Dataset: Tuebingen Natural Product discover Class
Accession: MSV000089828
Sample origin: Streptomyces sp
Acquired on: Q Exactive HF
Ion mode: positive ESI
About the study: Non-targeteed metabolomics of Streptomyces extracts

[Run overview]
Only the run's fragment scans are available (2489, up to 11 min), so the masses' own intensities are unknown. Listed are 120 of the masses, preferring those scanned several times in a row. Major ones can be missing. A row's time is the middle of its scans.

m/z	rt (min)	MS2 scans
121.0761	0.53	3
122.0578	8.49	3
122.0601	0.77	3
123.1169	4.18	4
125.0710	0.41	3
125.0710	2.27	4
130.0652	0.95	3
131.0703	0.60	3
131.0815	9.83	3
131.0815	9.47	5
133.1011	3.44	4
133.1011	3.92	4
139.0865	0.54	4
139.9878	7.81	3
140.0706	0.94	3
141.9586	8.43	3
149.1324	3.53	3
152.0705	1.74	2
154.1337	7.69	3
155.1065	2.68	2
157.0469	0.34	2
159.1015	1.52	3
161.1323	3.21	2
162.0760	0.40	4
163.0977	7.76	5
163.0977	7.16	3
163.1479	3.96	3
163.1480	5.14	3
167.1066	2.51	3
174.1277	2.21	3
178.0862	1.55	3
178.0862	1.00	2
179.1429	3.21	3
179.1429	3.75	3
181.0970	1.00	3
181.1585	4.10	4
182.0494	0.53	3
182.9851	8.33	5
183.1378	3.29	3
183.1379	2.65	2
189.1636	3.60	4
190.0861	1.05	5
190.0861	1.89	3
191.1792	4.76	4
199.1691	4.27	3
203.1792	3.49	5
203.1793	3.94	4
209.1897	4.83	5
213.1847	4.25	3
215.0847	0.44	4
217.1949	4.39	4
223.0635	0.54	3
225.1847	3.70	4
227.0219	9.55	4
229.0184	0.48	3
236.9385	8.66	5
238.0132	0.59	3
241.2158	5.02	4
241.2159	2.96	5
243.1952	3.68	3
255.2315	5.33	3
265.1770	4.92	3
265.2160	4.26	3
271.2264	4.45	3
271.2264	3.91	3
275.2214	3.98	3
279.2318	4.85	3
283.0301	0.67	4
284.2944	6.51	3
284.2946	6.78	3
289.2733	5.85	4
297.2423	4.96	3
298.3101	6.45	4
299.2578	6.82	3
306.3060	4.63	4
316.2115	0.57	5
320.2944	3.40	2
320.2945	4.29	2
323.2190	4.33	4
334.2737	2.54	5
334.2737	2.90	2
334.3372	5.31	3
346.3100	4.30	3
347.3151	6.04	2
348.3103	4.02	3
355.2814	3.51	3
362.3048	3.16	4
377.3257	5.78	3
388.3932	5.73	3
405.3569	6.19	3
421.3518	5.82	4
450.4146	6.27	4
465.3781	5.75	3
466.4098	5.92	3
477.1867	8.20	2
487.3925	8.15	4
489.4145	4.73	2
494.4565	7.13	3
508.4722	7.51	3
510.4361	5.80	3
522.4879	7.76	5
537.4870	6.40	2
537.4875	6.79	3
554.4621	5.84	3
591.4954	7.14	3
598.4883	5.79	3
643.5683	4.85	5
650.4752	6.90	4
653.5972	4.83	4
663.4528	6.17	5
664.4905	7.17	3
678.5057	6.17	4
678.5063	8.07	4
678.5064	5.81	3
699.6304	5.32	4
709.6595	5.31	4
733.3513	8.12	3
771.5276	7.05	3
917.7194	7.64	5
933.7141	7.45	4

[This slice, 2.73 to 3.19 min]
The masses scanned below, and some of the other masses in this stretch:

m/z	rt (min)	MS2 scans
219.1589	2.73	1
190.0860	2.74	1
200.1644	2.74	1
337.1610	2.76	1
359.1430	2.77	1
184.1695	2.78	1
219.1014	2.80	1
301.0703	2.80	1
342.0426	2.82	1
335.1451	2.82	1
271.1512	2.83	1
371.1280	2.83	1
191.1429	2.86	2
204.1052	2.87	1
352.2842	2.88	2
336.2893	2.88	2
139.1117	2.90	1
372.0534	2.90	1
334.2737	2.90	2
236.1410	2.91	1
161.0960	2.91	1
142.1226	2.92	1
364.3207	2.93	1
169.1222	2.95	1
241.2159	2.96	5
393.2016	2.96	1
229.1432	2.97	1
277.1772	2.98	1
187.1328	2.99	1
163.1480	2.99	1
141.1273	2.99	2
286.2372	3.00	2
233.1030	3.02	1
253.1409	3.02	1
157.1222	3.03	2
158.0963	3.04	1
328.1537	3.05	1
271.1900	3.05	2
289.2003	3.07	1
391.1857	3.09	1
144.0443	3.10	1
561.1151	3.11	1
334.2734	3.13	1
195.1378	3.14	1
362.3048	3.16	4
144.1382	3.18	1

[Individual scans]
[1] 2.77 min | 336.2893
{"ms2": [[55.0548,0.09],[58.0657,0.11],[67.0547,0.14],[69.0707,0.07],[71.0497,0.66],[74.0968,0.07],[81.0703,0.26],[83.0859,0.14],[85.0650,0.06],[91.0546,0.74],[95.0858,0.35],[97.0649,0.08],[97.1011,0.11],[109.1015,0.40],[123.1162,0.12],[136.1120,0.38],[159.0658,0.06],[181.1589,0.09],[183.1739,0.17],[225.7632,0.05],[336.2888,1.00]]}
Composition C21H38NO2+; not identified further.
Peaks: 336.2888: C21H38NO2+ (precursor) | 183.1739: C12H23O+ | 181.1589: C12H21O+ | 136.1120: C9H14N+ | 123.1162: C9H15+ | 109.1015: C8H13+ | 97.1011: C7H13+ | 97.0649: C6H9O+ | 95.0858: C7H11+ | 91.0546: C7H7+ | 85.0650: C5H9O+ | 83.0859: C6H11+ | 81.0703: C6H9+ | 74.0968: C4H12N+ | 71.0497: C4H7O+ | 69.0707: C5H9+ | 67.0547: C5H7+ | 58.0657: C3H8N+ | 55.0548: C4H7+

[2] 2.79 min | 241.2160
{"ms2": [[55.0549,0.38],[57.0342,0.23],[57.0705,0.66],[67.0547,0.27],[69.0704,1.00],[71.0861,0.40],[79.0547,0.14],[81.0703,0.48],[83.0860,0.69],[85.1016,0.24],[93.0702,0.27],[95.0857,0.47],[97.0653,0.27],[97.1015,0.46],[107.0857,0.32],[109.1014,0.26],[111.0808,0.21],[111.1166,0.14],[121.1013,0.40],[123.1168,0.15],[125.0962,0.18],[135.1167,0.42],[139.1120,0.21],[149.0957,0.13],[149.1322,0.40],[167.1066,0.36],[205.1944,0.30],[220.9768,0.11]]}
Composition C15H29O2+; not identified further.
Peaks: 139.1120: C9H15O+ | 125.0962: C8H13O+ | 123.1168: C9H15+ | 121.1013: C9H13+ | 111.1166: C8H15+ | 111.0808: C7H11O+ | 109.1014: C8H13+ | 107.0857: C8H11+ | 97.1015: C7H13+ | 97.0653: C6H9O+ | 95.0857: C7H11+ | 93.0702: C7H9+ | 85.1016: C6H13+ | 83.0860: C6H11+ | 81.0703: C6H9+ | 79.0547: C6H7+ | 71.0861: C5H11+ | 69.0704: C5H9+ | 67.0547: C5H7+ | 57.0705: C4H9+ | 57.0342: C3H5O+ | 55.0549: C4H7+

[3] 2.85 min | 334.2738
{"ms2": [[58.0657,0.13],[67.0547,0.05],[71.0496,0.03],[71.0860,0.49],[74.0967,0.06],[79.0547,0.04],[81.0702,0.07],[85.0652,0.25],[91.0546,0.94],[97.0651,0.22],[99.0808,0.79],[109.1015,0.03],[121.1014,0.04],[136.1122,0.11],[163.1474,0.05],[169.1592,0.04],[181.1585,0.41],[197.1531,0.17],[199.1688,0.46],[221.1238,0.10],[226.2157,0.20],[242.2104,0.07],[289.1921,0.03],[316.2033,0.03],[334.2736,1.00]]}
Composition C21H36NO2+; not identified further.
Peaks: 334.2736: C21H36NO2+ (precursor) | 199.1688: C12H23O2+ | 197.1531: C12H21O2+ | 181.1585: C12H21O+ | 169.1592: C11H21O+ | 136.1122: C9H14N+ | 99.0808: C6H11O+ | 97.0651: C6H9O+ | 91.0546: C7H7+ | 85.0652: C5H9O+ | 81.0702: C6H9+ | 74.0967: C4H12N+ | 71.0860: C5H11+ | 67.0547: C5H7+ | 58.0657: C3H8N+

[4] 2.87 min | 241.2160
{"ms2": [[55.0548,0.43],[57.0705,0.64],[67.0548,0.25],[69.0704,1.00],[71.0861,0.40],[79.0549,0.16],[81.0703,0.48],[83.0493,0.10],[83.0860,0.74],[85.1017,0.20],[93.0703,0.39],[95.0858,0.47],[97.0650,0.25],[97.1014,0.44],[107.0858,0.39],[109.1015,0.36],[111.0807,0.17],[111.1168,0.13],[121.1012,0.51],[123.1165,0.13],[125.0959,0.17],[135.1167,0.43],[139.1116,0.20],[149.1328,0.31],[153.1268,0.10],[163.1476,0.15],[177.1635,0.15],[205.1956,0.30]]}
Composition C15H29O2+; not identified further.
Peaks: 205.1956: C15H25+ loss of 2 H2O | 177.1635: C13H21+ | 163.1476: C12H19+ | 153.1268: C10H17O+ loss of C5H12O | 139.1116: C9H15O+ | 125.0959: C8H13O+ | 123.1165: C9H15+ | 121.1012: C9H13+ | 111.1168: C8H15+ | 111.0807: C7H11O+ | 109.1015: C8H13+ | 107.0858: C8H11+ | 97.1014: C7H13+ | 97.0650: C6H9O+ | 95.0858: C7H11+ | 93.0703: C7H9+ | 85.1017: C6H13+ | 83.0860: C6H11+ | 83.0493: C5H7O+ | 81.0703: C6H9+ | 79.0549: C6H7+ | 71.0861: C5H11+ | 69.0704: C5H9+ | 67.0548: C5H7+ | 57.0705: C4H9+ | 55.0548: C4H7+

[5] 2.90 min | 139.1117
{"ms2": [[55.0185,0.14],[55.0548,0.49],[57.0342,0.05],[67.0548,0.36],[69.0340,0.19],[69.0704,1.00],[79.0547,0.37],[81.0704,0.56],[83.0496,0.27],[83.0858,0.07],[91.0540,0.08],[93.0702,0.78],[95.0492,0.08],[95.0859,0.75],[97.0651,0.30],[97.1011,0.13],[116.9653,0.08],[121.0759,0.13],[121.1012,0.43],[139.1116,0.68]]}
Composition C9H15O+; not identified further.
Peaks: 139.1116: C9H15O+ (precursor) | 121.1012: C9H13+ loss of H2O | 97.1011: C7H13+ loss of C2H2O | 97.0651: C6H9O+ loss of C3H6 | 95.0859: C7H11+ loss of C2H4O | 95.0492: C6H7O+ loss of C3H8 | 93.0702: C7H9+ loss of C2H6O | 91.0540: C7H7+ | 83.0858: C6H11+ loss of C3H4O | 83.0496: C5H7O+ loss of C4H8 | 81.0704: C6H9+ loss of C3H6O | 79.0547: C6H7+ loss of C3H8O | 69.0704: C5H9+ loss of C4H6O | 69.0340: C4H5O+ loss of C5H10 | 67.0548: C5H7+ loss of C4H8O | 57.0342: C3H5O+ loss of C6H10 | 55.0548: C4H7+ loss of C5H8O | 55.0185: C3H3O+ loss of C6H12

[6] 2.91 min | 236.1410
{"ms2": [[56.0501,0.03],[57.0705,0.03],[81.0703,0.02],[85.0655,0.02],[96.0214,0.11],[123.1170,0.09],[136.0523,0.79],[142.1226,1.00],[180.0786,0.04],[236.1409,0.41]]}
Fragments with one fitting formula: 142.1226 C8H16NO+, 123.1170 C9H15+.

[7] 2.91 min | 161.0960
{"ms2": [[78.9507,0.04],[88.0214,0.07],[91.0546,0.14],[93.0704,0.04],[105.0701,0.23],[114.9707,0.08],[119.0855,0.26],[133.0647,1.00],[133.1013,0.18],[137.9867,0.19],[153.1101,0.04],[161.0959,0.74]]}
Composition C11H13O+; not identified further.
Peaks: 161.0959: C11H13O+ (precursor) | 133.1013: C10H13+ loss of CO | 133.0647: C9H9O+ loss of C2H4 | 119.0855: C9H11+ loss of C2H2O | 105.0701: C8H9+ loss of C3H4O | 93.0704: C7H9+ loss of C4H4O | 91.0546: C7H7+ loss of C4H6O

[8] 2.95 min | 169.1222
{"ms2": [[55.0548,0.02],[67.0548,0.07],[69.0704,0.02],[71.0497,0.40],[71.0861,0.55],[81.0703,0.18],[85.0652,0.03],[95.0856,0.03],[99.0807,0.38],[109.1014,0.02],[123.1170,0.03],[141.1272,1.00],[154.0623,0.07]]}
Composition C10H17O2+; not identified further.
Peaks: 141.1272: C9H17O+ loss of CO | 99.0807: C6H11O+ loss of C4H6O | 81.0703: C6H9+ loss of C4H8O2 | 71.0861: C5H11+ loss of C5H6O2 | 71.0497: C4H7O+ loss of C6H10O | 67.0548: C5H7+

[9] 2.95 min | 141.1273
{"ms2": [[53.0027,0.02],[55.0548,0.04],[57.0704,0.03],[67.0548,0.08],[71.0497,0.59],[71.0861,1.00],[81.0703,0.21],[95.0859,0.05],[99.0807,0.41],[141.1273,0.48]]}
Composition C9H17O+; not identified further. May be an in-source fragment.
Peaks: 141.1273: C9H17O+ (precursor) | 99.0807: C6H11O+ loss of C3H6 | 95.0859: C7H11+ loss of C2H6O | 81.0703: C6H9+ loss of C3H8O | 71.0861: C5H11+ loss of C4H6O | 71.0497: C4H7O+ loss of C5H10 | 67.0548: C5H7+ loss of C4H10O | 55.0548: C4H7+ loss of C5H10O

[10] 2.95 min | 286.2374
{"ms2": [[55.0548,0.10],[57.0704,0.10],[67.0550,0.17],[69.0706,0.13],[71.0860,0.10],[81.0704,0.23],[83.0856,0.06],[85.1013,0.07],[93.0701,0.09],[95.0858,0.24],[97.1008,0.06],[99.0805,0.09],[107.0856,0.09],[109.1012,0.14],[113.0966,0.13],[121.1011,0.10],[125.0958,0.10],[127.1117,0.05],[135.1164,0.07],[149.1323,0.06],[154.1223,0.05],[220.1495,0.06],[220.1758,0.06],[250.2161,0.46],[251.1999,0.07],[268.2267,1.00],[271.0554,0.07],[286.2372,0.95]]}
Composition C16H32NO3+; not identified further.
Peaks: 286.2372: C16H32NO3+ (precursor) | 268.2267: C16H30NO2+ loss of H2O | 154.1223: C9H16NO+ | 149.1323: C11H17+ | 135.1164: C10H15+ | 127.1117: C8H15O+ | 125.0958: C8H13O+ | 121.1011: C9H13+ | 113.0966: C7H13O+ | 109.1012: C8H13+ | 107.0856: C8H11+ | 99.0805: C6H11O+ | 97.1008: C7H13+ | 95.0858: C7H11+ | 93.0701: C7H9+ | 85.1013: C6H13+ | 83.0856: C6H11+ | 81.0704: C6H9+ | 71.0860: C5H11+ | 69.0706: C5H9+ | 67.0550: C5H7+ | 57.0704: C4H9+ | 55.0548: C4H7+

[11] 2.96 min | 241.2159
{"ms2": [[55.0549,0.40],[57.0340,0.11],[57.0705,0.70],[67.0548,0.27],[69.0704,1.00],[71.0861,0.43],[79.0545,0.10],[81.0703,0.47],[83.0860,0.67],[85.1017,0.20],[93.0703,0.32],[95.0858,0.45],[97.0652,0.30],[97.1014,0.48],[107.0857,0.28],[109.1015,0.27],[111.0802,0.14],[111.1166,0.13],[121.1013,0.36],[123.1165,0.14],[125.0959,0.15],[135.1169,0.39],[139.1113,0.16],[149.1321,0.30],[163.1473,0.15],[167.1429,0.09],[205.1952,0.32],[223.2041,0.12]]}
Composition C15H29O2+; not identified further.
Peaks: 205.1952: C15H25+ loss of 2 H2O | 167.1429: C11H19O+ loss of C4H10O | 139.1113: C9H15O+ | 125.0959: C8H13O+ | 123.1165: C9H15+ | 121.1013: C9H13+ | 111.1166: C8H15+ | 111.0802: C7H11O+ | 109.1015: C8H13+ | 107.0857: C8H11+ | 97.1014: C7H13+ | 97.0652: C6H9O+ | 95.0858: C7H11+ | 93.0703: C7H9+ | 85.1017: C6H13+ | 83.0860: C6H11+ | 81.0703: C6H9+ | 79.0545: C6H7+ | 71.0861: C5H11+ | 69.0704: C5H9+ | 67.0548: C5H7+ | 57.0705: C4H9+ | 57.0340: C3H5O+ | 55.0549: C4H7+

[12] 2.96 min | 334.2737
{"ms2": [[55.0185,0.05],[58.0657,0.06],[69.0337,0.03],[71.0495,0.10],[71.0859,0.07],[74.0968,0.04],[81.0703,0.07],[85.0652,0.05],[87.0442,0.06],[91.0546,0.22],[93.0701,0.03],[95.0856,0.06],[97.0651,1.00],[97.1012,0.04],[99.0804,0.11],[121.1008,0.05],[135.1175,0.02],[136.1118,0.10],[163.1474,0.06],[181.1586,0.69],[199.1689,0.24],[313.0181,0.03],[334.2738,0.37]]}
Composition C21H36NO2+; not identified further.
Peaks: 334.2738: C21H36NO2+ (precursor) | 199.1689: C12H23O2+ | 181.1586: C12H21O+ | 136.1118: C9H14N+ | 121.1008: C9H13+ | 99.0804: C6H11O+ | 97.1012: C7H13+ | 97.0651: C6H9O+ | 95.0856: C7H11+ | 91.0546: C7H7+ | 87.0442: C4H7O2+ | 85.0652: C5H9O+ | 81.0703: C6H9+ | 71.0859: C5H11+ | 71.0495: C4H7O+ | 58.0657: C3H8N+ | 55.0185: C3H3O+

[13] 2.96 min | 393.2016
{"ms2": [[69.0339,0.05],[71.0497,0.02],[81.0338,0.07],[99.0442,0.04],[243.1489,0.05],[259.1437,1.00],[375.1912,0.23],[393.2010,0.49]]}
C20H29N2O6+; most likely C20H28N2O6 as [M+H]+. No structure assigned.
Peaks: 393.2010: C20H29N2O6+ (precursor) | 375.1912: C20H27N2O5+ loss of H2O | 259.1437: C15H19N2O2+ | 243.1489: C15H19N2O+ | 99.0442: C5H7O2+ | 81.0338: C5H5O+ | 69.0339: C4H5O+
Ranked candidates for C20H28N2O6 [M+H]+: Hunanamycin A, Cc1cc2c3c(c1C)C(C)(C)CCn3c(=O)c(=O)n2CC(O)C(O)C(O)CO: 0.49 | Cc1cc2nc(OCC(O)C(O)C(O)CO)c(=O)n3c2c(c1C)C(C)(C)CC3: 0.17 | none of these: 0.34

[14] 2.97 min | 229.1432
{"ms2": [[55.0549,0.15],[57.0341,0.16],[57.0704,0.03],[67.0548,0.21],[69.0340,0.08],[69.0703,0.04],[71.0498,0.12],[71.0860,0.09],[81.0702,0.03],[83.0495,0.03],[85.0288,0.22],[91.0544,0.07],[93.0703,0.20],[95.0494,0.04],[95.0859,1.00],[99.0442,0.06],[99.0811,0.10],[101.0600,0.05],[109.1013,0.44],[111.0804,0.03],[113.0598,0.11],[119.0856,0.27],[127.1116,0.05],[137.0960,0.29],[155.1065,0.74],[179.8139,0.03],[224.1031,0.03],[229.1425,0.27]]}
C12H21O4+; most likely C12H20O4 as [M+H]+. No structure assigned.
Peaks: 229.1425: C12H21O4+ (precursor) | 155.1065: C9H15O2+ loss of C3H6O2 | 137.0960: C9H13O+ loss of C3H8O3 | 127.1116: C8H15O+ | 119.0856: C9H11+ | 113.0598: C6H9O2+ | 109.1013: C8H13+ | 101.0600: C5H9O2+ | 99.0811: C6H11O+ | 99.0442: C5H7O2+ | 95.0859: C7H11+ | 93.0703: C7H9+ | 91.0544: C7H7+ | 85.0288: C4H5O2+ | 71.0860: C5H11+ | 71.0498: C4H7O+ | 69.0340: C4H5O+ | 67.0548: C5H7+ | 57.0341: C3H5O+ | 55.0549: C4H7+

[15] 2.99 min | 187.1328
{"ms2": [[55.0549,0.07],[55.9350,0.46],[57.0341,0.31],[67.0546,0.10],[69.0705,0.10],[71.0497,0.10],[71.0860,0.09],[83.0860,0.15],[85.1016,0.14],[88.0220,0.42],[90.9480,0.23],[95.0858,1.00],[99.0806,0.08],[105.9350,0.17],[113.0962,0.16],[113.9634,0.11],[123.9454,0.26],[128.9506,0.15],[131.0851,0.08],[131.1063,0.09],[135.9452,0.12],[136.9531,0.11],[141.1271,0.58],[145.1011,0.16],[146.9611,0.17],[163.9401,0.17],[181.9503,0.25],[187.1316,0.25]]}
C10H19O3+; most likely C10H18O3 as [M+H]+. No structure assigned.

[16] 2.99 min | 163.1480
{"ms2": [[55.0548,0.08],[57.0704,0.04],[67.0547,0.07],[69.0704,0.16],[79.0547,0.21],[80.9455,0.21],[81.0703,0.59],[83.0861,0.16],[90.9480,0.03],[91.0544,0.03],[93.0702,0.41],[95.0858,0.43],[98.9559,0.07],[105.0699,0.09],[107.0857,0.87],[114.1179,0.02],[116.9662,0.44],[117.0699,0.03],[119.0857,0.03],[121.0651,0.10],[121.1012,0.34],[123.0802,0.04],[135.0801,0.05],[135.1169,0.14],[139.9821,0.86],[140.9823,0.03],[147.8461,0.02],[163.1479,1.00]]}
Composition C12H19+; not identified further.
Peaks: 163.1479: C12H19+ (precursor) | 135.1169: C10H15+ loss of C2H4 | 121.1012: C9H13+ loss of C3H6 | 107.0857: C8H11+ loss of C4H8 | 105.0699: C8H9+ loss of C4H10 | 95.0858: C7H11+ loss of C5H8 | 93.0702: C7H9+ loss of C5H10 | 83.0861: C6H11+ loss of C6H8 | 81.0703: C6H9+ loss of C6H10 | 79.0547: C6H7+ loss of C6H12 | 69.0704: C5H9+ loss of C7H10 | 67.0547: C5H7+ loss of C7H12 | 57.0704: C4H9+ | 55.0548: C4H7+

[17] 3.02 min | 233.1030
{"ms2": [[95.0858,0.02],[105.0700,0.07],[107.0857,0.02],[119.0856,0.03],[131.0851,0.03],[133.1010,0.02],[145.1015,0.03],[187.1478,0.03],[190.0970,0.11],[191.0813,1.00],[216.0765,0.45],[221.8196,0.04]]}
C11H13N4O2+; most likely C11H12N4O2 as [M+H]+. No structure assigned.
Peaks: 216.0765: C11H10N3O2+ loss of NH3 | 191.0813: C10H11N2O2+ loss of CH2N2 | 190.0970: C10H12N3O+ loss of HNCO | 105.0700: C8H9+

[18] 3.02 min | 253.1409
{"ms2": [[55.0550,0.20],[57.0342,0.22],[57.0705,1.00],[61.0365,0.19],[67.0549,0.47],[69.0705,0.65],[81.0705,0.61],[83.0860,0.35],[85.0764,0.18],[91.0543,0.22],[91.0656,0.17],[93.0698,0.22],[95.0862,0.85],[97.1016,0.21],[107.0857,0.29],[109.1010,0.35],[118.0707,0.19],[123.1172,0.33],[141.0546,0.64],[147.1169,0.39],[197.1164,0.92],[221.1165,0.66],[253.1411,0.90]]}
Composition C12H22NaO4+; not identified further. Another ion of the same compound would help confirm this.
Peaks: 253.1411: C12H22NaO4+ (precursor) | 147.1169: C11H15+ | 141.0546: C7H9O3+ | 123.1172: C9H15+ | 109.1010: C8H13+ | 107.0857: C8H11+ | 97.1016: C7H13+ | 95.0862: C7H11+ | 93.0698: C7H9+ | 91.0543: C7H7+ | 83.0860: C6H11+ | 81.0705: C6H9+ | 69.0705: C5H9+ | 67.0549: C5H7+ | 57.0705: C4H9+ | 57.0342: C3H5O+ | 55.0550: C4H7+

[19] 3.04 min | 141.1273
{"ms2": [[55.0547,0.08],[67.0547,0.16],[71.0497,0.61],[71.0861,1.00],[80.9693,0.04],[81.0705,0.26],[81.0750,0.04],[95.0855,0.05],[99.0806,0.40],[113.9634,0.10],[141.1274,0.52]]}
Composition C9H17O+; not identified further.
Peaks: 141.1274: C9H17O+ (precursor) | 99.0806: C6H11O+ loss of C3H6 | 95.0855: C7H11+ loss of C2H6O | 81.0705: C6H9+ loss of C3H8O | 71.0861: C5H11+ loss of C4H6O | 71.0497: C4H7O+ loss of C5H10 | 67.0547: C5H7+ loss of C4H10O | 55.0547: C4H7+ loss of C5H10O

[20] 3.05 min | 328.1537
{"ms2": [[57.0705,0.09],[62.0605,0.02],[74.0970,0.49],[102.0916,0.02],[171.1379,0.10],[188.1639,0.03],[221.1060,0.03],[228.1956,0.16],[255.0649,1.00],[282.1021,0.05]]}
Composition C19H22NO4+; not identified further.
Peaks: 255.0649: C15H11O4+ loss of C4H11N | 57.0705: C4H9+

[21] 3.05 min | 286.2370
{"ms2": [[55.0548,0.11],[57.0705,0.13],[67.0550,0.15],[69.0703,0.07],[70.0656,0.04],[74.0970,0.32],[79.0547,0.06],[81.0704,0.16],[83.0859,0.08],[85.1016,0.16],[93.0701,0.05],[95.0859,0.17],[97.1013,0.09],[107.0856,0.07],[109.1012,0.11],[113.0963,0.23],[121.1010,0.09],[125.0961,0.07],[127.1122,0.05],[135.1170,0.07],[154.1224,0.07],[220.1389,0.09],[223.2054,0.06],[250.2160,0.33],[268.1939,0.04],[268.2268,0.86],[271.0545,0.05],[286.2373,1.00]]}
Composition C16H32NO3+; not identified further.
Peaks: 286.2373: C16H32NO3+ (precursor) | 268.2268: C16H30NO2+ loss of H2O | 223.2054: C15H27O+ loss of CH5NO2 | 154.1224: C9H16NO+ | 135.1170: C10H15+ | 127.1122: C8H15O+ | 125.0961: C8H13O+ | 121.1010: C9H13+ | 113.0963: C7H13O+ | 109.1012: C8H13+ | 107.0856: C8H11+ | 97.1013: C7H13+ | 95.0859: C7H11+ | 93.0701: C7H9+ | 85.1016: C6H13+ | 83.0859: C6H11+ | 81.0704: C6H9+ | 79.0547: C6H7+ | 74.0970: C4H12N+ | 70.0656: C4H8N+ | 69.0703: C5H9+ | 67.0550: C5H7+ | 57.0705: C4H9+ | 55.0548: C4H7+

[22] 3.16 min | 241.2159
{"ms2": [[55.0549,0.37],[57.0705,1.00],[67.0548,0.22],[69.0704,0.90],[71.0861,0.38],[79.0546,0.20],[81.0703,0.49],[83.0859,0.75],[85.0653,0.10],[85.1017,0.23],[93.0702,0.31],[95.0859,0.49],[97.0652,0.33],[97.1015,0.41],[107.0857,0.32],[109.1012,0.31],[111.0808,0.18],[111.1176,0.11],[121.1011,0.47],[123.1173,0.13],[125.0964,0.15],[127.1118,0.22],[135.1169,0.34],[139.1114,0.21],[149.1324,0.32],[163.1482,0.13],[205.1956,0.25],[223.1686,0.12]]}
Composition C15H29O2+; not identified further.
Peaks: 205.1956: C15H25+ loss of 2 H2O | 163.1482: C12H19+ | 139.1114: C9H15O+ | 127.1118: C8H15O+ | 125.0964: C8H13O+ | 123.1173: C9H15+ | 121.1011: C9H13+ | 111.1176: C8H15+ | 111.0808: C7H11O+ | 109.1012: C8H13+ | 107.0857: C8H11+ | 97.1015: C7H13+ | 97.0652: C6H9O+ | 95.0859: C7H11+ | 93.0702: C7H9+ | 85.1017: C6H13+ | 85.0653: C5H9O+ | 83.0859: C6H11+ | 81.0703: C6H9+ | 79.0546: C6H7+ | 71.0861: C5H11+ | 69.0704: C5H9+ | 67.0548: C5H7+ | 57.0705: C4H9+ | 55.0549: C4H7+

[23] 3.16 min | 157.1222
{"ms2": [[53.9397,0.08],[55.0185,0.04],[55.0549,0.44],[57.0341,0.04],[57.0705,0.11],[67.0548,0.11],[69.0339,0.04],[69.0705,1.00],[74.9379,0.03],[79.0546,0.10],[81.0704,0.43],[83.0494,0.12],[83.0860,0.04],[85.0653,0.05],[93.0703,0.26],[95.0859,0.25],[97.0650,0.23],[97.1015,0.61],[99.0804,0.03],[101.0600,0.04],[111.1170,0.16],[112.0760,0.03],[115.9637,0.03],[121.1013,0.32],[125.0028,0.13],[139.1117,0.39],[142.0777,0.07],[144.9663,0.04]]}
Tentatively Delta-nonalactone, CCCCC1CCCC(=O)O1 or a related isomer (C9H16O2, [M+H]+). Likely class: Lactones.
Peaks: 139.1117: C9H15O+ loss of H2O | 121.1013: C9H13+ loss of 2 H2O | 111.1170: C8H15+ loss of CH2O2 | 101.0600: C5H9O2+ loss of C4H8 | 97.1015: C7H13+ loss of C2H4O2 | 97.0650: C6H9O+ loss of C3H8O | 95.0859: C7H11+ loss of C2H6O2 | 93.0703: C7H9+ | 85.0653: C5H9O+ loss of C4H8O | 83.0494: C5H7O+ loss of C4H10O | 81.0704: C6H9+ loss of C3H8O2 | 79.0546: C6H7+ | 69.0705: C5H9+ loss of C4H8O2 | 67.0548: C5H7+ loss of C4H10O2 | 57.0705: C4H9+ | 57.0341: C3H5O+ | 55.0549: C4H7+
Ranked candidates for C9H16O2 [M+H]+: Delta-nonalactone, CCCCC1CCCC(=O)O1: 0.14 | -Nonanolactone, CCCCCC1CCC(=O)O1: 0.14 | 3-Methyl-4-octanolide, CCCCC1OC(=O)CC1C: 0.05 | 4-Hydroxynonenal, CCCCCC(O)C=CC=O: 0.03 | none of these: 0.64

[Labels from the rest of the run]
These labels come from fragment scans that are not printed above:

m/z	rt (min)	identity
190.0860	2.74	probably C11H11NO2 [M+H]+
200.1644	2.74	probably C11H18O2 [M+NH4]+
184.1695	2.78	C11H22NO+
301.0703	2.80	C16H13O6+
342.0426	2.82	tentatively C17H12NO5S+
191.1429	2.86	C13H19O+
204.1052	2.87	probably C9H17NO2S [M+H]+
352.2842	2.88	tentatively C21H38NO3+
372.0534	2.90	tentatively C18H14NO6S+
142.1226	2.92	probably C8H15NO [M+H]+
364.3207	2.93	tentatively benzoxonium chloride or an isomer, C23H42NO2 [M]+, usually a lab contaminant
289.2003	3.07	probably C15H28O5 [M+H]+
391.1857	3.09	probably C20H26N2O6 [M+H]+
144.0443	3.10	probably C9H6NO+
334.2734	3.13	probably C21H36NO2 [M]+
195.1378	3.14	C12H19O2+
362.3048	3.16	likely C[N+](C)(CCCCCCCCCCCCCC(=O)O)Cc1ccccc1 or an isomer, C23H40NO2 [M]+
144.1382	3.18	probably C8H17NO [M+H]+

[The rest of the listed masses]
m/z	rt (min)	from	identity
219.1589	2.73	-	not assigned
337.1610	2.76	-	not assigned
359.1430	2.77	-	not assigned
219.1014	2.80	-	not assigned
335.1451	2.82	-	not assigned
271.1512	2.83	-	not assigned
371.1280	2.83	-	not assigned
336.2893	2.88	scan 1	C21H38NO2+
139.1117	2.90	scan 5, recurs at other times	C9H15O+ (perhaps background, or a peak's tail)
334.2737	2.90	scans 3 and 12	C21H36NO2+
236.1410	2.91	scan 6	not assigned
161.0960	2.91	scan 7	C11H13O+
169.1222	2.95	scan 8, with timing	probably [M+H-H2O]+ of the molecule that gives 187.1328 (C10H18O3)
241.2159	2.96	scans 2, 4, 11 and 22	C15H29O2+
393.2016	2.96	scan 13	probably C20H28N2O6 [M+H]+
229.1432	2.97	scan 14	probably C12H20O4 [M+H]+
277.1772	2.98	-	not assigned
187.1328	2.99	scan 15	probably C10H18O3 [M+H]+
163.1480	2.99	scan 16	C12H19+
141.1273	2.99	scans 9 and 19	C9H17O+
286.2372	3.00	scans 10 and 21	C16H32NO3+
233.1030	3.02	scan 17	probably C11H12N4O2 [M+H]+
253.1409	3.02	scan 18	probably C12H22NaO4+
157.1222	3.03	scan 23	tentatively Delta-nonalactone or an isomer, C9H16O2 [M+H]+
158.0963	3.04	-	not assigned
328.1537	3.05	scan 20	C19H22NO4+
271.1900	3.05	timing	probably [M+H-H2O]+ of the molecule that gives 289.2003 (C15H28O5)
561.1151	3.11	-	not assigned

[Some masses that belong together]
- At 2.99 min, 2 masses probably come from one molecule, C10H18O3: 187.1328 [M+H]+ and 169.1222 [M+H-H2O]+.
- At 3.07 min, 2 masses probably come from one molecule, C15H28O5: 289.2003 [M+H]+ and 271.1900 [M+H-H2O]+.